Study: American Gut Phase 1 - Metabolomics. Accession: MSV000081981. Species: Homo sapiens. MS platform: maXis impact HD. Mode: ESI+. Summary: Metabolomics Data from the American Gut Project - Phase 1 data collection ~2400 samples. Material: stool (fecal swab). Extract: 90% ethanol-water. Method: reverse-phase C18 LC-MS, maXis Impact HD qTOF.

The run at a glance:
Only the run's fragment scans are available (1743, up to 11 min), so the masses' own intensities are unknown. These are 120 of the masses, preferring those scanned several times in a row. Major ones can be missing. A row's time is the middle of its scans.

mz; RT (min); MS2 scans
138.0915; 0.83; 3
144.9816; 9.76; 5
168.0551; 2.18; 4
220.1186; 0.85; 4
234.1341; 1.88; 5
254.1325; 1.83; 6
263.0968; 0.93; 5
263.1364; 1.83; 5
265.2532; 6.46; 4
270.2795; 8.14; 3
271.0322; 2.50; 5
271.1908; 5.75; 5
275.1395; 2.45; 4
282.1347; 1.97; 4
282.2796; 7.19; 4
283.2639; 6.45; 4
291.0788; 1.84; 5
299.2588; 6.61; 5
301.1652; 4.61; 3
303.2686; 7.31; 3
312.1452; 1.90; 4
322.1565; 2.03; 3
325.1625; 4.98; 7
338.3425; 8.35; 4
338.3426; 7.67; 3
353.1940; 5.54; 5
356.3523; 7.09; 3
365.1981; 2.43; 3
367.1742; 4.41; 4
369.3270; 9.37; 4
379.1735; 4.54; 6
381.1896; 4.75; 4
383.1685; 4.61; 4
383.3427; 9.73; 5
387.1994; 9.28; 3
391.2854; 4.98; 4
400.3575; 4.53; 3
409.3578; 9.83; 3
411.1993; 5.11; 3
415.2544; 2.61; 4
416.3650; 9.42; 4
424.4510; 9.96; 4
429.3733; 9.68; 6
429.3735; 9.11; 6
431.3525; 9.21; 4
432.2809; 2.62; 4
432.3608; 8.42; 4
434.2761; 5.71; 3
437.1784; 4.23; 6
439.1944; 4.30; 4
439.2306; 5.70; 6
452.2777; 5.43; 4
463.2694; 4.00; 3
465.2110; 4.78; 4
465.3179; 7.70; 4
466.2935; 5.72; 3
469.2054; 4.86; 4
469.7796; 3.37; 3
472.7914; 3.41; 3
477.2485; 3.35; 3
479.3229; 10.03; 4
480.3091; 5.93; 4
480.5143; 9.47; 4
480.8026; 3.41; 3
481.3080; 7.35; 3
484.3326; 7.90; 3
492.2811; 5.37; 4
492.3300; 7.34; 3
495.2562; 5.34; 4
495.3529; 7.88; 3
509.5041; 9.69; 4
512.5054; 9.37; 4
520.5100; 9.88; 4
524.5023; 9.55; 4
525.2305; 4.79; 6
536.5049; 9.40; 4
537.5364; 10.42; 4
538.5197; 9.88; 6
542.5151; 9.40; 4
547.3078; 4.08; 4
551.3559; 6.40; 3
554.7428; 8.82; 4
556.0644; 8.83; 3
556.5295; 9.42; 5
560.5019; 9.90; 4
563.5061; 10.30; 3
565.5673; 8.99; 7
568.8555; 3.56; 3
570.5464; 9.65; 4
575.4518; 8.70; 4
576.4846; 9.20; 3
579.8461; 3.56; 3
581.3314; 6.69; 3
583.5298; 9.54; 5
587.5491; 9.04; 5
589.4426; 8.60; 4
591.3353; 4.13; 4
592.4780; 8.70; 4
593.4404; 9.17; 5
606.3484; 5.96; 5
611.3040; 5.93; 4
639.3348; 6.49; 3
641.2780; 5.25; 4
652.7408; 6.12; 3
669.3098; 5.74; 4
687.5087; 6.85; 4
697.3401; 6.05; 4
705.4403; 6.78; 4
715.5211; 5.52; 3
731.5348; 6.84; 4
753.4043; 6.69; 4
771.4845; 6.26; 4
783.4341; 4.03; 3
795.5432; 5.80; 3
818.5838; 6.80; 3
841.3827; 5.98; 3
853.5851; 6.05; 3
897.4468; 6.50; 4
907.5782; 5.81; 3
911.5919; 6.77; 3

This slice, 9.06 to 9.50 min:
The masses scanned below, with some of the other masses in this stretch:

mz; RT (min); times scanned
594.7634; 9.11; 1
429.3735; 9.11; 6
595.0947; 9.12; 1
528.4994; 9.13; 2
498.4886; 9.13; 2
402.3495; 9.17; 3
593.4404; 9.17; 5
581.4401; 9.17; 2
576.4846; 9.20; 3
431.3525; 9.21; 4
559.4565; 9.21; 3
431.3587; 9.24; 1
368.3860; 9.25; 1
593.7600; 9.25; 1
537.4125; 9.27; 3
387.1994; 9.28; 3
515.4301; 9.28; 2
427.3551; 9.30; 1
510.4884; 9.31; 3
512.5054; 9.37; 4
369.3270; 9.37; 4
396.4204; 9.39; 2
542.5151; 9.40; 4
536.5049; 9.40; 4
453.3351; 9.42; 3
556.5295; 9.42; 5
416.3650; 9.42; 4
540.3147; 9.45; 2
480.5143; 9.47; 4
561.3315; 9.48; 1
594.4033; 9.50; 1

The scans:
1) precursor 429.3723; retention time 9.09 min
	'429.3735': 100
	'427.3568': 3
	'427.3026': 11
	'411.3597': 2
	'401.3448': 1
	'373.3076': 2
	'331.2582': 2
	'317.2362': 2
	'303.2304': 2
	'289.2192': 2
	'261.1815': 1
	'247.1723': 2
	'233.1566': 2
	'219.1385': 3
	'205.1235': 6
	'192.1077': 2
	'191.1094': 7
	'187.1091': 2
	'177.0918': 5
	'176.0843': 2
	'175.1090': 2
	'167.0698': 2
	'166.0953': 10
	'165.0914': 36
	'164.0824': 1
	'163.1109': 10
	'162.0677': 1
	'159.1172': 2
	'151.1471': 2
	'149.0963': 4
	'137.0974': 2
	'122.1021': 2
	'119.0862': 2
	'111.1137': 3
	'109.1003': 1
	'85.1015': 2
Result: Ion formula C29H49O2+; adduct and structure open. A better scan would help confirm this. Estimated probability 0.98.
Assigned peaks: 85.1015 C6H13+; 119.0862 C9H11+; 149.0963 C10H13O+; 151.1471 C11H19+; 159.1172 C12H15+; 163.1109 C11H15O+; 165.0914 C10H13O2+; 177.0918 C11H13O2+; 219.1385 C14H19O2+; 303.2304 C20H31O2+; 429.3735 precursor

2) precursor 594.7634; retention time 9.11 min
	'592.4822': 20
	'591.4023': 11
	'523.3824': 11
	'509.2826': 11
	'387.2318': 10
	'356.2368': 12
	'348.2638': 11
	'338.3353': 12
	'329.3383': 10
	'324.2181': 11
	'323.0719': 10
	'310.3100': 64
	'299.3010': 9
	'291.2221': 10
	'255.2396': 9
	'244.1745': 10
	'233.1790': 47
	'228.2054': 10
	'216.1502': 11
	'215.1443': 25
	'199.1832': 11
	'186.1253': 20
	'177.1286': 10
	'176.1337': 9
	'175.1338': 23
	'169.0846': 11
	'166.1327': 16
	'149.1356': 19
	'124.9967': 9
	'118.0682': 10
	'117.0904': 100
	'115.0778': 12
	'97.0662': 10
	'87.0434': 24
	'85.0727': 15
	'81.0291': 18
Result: By mass alone: 87.0434 C4H7O2+.

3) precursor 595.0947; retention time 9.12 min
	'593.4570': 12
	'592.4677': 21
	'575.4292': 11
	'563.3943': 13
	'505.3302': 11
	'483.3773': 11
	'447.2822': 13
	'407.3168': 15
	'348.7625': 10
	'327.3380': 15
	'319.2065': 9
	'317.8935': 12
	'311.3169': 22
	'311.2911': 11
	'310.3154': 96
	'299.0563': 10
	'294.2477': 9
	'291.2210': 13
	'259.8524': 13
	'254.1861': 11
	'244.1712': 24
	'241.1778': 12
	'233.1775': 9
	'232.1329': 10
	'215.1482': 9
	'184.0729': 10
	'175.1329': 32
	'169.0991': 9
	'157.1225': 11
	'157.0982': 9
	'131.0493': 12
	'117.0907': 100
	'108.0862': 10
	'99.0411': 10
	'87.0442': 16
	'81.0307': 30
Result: By mass alone: 157.1225 C9H17O2+, 117.0907 C6H13O2+, 87.0442 C4H7O2+.

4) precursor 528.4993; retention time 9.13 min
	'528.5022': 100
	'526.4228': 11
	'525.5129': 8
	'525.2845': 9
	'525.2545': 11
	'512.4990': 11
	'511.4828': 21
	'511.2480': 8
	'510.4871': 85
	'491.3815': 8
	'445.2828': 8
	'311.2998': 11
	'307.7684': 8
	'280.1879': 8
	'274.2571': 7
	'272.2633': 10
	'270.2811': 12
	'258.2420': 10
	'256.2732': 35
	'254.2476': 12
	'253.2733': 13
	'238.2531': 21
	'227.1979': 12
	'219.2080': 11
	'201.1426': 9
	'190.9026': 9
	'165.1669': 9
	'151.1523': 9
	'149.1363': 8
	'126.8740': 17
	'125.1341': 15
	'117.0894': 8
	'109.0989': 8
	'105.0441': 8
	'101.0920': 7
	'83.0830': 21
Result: Mass differences fit H2O to 510.4871. By mass alone: 105.0441 C6H5N2+.

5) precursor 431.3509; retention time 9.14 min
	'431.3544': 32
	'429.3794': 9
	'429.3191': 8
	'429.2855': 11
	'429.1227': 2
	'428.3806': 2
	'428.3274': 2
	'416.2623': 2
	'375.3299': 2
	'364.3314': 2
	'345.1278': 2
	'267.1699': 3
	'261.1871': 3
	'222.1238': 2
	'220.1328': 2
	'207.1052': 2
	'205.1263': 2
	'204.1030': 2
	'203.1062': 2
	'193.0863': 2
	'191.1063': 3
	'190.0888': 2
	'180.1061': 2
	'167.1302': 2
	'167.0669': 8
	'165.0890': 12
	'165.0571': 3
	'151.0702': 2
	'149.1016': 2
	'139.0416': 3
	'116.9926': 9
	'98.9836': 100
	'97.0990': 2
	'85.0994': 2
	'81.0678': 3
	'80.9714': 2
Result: Best ion formula, uncertain: C28H47O3+. A better scan would help confirm this. Much of the strong signal is not assigned to this ion.

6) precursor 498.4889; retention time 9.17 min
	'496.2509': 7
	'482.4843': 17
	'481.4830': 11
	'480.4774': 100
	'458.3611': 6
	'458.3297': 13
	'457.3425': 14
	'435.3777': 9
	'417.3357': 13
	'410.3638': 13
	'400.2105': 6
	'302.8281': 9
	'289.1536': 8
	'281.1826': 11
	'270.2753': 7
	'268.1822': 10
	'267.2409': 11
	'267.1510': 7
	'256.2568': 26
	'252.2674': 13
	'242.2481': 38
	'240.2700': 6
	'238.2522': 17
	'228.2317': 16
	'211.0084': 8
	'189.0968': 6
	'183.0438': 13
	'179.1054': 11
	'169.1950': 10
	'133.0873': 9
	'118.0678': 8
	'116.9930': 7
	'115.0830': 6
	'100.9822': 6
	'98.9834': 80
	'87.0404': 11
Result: Mass differences fit H2O to 480.4774. By mass alone: 169.1950 C12H25+.

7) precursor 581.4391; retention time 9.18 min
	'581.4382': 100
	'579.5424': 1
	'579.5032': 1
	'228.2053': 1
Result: Best ion formula, uncertain: C32H62NaO7+. Another ion of the same compound would help confirm this.

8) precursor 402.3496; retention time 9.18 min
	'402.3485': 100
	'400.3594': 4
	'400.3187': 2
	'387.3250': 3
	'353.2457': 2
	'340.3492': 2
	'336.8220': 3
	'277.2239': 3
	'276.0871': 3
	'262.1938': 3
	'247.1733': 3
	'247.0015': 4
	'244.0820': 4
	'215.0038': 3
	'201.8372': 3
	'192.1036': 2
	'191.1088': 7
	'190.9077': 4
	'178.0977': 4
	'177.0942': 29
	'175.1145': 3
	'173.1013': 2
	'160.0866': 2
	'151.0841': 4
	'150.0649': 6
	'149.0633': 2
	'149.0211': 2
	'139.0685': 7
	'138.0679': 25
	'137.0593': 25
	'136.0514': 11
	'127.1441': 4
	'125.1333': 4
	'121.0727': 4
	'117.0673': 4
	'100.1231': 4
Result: By mass alone: 160.0866 C9H10N3+.

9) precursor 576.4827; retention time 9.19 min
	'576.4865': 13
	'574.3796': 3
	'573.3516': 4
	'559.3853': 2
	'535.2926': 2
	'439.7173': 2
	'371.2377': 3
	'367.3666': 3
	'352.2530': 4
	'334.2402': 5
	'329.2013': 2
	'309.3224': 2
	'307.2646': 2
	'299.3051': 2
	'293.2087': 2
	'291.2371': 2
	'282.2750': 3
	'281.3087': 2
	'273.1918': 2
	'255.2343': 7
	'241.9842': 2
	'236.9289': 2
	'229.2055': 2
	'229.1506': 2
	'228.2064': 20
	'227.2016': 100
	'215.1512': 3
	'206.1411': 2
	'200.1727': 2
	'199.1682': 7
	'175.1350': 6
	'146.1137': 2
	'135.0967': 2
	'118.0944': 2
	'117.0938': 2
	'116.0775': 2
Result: Best ion formula, uncertain: C32H66NO7+. Another ion of the same compound would help confirm this.

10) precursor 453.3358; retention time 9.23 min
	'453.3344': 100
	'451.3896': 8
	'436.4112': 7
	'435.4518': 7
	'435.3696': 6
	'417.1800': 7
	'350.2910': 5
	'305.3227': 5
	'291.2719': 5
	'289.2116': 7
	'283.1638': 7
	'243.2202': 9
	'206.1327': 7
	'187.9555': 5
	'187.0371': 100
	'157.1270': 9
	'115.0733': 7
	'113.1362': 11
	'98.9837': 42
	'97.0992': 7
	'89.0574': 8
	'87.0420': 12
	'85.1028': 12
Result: Ion formula C30H45O3+; adduct and structure open. A better scan would help confirm this.

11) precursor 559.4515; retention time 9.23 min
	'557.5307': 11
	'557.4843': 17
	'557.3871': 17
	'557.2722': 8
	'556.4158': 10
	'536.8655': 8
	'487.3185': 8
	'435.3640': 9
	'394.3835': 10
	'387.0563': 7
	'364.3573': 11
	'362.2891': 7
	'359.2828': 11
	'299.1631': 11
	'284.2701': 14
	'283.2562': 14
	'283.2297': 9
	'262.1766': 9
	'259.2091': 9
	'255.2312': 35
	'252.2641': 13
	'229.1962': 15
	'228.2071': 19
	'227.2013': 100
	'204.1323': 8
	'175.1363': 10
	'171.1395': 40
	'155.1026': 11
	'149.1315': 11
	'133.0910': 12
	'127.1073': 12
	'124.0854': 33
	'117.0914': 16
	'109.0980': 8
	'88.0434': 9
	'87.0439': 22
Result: By mass alone: 117.0914 C6H13O2+, 87.0439 C4H7O2+.

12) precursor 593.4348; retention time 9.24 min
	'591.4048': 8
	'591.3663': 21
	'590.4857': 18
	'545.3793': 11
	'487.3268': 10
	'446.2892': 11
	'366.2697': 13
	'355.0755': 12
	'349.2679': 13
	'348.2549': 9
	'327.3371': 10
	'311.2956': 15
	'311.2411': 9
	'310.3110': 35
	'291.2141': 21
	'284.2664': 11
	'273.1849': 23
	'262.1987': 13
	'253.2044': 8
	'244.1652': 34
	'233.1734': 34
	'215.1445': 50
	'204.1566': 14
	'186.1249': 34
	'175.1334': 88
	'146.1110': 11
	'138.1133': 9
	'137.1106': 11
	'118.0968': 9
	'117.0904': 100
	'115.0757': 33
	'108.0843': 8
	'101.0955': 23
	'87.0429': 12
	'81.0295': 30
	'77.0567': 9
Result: Tentatively the lipid HexCer 24:1;O3 (C30H57NO9, [M+NH4]+). A better scan would help confirm this. Estimated probability 0.65.
Assigned peaks: 101.0955 C6H13O+; 115.0757 C6H11O2+; 117.0904 C6H13O2+; 175.1334 C9H19O3+; 273.1849 C18H25O2+; 310.3110 C20H40NO+; 311.2956 C20H39O2+; 327.3371 C20H43N2O+; 349.2679 C17H37N2O5+; 545.3793 C28H53N2O8+

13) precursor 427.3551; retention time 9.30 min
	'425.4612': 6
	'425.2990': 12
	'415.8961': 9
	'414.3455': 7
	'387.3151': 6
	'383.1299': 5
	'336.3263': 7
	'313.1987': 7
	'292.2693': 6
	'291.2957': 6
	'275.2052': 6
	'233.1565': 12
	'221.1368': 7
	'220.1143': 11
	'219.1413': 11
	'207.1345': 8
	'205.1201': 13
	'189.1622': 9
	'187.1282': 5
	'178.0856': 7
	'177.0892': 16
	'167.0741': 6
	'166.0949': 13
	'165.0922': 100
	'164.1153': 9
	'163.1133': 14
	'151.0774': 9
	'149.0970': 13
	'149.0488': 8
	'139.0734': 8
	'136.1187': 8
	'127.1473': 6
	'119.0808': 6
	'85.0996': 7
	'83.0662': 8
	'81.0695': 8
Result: Ion formula C29H47O2+; adduct and structure open. A better scan would help confirm this.

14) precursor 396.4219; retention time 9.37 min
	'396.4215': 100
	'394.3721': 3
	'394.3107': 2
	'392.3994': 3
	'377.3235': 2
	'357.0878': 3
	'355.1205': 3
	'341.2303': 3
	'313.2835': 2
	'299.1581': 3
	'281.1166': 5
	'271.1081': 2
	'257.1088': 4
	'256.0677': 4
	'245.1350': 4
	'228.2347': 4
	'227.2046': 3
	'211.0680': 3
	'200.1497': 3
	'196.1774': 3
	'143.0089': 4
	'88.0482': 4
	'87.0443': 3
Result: Best ion formula, uncertain: C26H54NO+. A better scan would help confirm this.

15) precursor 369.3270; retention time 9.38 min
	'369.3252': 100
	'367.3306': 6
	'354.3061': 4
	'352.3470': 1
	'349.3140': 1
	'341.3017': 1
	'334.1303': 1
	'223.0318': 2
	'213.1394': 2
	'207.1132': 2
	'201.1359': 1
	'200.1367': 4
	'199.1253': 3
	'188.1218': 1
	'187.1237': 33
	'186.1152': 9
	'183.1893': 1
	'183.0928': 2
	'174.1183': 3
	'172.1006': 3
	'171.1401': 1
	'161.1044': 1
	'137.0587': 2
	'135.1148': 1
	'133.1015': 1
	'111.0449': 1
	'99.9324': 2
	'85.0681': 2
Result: Best ion formula, uncertain: C25H41N2+. A better scan would help confirm this. Estimated probability 0.77.
Assigned peaks: 186.1152 C12H14N2+•; 187.1237 C12H15N2+; 213.1394 C14H17N2+; 369.3252 precursor

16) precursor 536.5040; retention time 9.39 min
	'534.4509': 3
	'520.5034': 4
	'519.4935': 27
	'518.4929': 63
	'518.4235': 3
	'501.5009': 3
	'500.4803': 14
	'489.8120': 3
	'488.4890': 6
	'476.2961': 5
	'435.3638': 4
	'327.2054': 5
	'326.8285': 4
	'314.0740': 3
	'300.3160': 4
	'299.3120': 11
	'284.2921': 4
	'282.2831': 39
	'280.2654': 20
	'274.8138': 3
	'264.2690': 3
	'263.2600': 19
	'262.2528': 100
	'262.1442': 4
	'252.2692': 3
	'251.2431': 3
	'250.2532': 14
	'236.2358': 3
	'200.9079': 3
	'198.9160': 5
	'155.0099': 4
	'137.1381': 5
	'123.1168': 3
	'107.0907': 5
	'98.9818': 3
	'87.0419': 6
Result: Ion C34H66NO3+, likely [M+H]+ of C34H65NO3; structure open. A better scan would help confirm this. Estimated probability 0.74.
Assigned peaks: 250.2532 C17H32N+; 262.2528 C18H32N+; 500.4803 C34H62NO+ (loss of 2 H2O); 518.4929 C34H64NO2+ (loss of H2O)

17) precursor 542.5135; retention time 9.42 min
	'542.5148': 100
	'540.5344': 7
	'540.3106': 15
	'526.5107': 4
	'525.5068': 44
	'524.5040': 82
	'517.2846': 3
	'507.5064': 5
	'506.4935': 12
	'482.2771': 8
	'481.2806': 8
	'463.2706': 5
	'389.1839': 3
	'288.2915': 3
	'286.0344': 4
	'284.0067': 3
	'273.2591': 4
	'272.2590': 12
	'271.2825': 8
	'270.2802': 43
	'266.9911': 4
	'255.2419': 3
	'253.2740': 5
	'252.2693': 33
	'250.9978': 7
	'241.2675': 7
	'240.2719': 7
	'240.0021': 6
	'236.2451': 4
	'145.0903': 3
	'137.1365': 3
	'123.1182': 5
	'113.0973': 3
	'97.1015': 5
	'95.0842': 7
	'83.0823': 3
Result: Ion C33H68NO4+, likely [M+H]+ of C33H67NO4; structure open. A better scan would help confirm this. Estimated probability 0.90.
Assigned peaks: 97.1015 C7H13+; 252.2693 C17H34N+; 270.2802 C17H36NO+; 272.2590 C16H34NO2+; 506.4935 C33H64NO2+ (loss of 2 H2O); 524.5040 C33H66NO3+ (loss of H2O); 542.5148 precursor

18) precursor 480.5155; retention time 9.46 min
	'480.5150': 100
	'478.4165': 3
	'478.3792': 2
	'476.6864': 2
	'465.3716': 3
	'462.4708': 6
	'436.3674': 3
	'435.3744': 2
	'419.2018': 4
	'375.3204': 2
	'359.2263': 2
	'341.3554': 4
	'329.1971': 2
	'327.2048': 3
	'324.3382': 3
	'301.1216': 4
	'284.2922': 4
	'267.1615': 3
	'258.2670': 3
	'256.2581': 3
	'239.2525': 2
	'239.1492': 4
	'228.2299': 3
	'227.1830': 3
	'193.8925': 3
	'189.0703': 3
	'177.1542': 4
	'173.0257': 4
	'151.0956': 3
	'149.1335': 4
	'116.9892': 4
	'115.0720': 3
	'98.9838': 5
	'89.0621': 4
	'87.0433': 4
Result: Best ion formula, uncertain: C32H66NO+. A better scan would help confirm this.

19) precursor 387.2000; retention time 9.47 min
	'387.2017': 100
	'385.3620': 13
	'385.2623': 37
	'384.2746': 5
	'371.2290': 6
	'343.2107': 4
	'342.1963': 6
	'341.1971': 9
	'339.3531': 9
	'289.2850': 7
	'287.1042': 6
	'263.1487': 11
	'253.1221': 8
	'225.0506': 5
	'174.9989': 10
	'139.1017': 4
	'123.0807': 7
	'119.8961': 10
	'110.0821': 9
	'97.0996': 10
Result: Mass differences fit CO2 to 343.2107. By mass alone: 123.0807 C8H11O+.

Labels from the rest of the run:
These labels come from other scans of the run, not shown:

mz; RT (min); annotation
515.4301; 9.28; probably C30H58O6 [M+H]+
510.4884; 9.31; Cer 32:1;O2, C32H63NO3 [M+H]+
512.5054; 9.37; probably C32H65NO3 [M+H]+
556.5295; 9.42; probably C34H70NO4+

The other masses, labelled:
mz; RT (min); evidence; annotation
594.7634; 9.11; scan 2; no label
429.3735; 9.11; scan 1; probably C29H49O2+
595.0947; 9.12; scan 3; no label
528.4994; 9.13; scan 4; no label
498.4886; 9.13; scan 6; no label
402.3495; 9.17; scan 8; no label
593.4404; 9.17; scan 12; tentatively HexCer 24:1;O3, C30H57NO9 [M+NH4]+
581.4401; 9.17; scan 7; tentatively C32H62NaO7+
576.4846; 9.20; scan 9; tentatively C32H66NO7+
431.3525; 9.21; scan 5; tentatively C28H47O3+ (the spectrum may be mixed)
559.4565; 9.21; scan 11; no label
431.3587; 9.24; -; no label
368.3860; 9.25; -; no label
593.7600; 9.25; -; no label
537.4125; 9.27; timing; probably [M+Na]+ of the molecule that gives 515.4301 (C30H58O6)
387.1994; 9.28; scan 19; no label
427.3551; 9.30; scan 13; probably C29H47O2+
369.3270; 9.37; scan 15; tentatively C25H41N2+
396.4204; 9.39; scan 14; tentatively C26H54NO+
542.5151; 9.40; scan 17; probably C33H67NO4 [M+H]+
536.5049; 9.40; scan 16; probably C34H65NO3 [M+H]+
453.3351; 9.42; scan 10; probably C30H45O3+
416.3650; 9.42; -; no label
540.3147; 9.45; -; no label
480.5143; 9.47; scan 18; tentatively C32H66NO+
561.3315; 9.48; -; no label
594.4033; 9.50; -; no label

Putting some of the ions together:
- At 9.28 min, 2 masses probably come from one molecule, C30H58O6: 515.4301 [M+H]+ and 537.4125 [M+Na]+.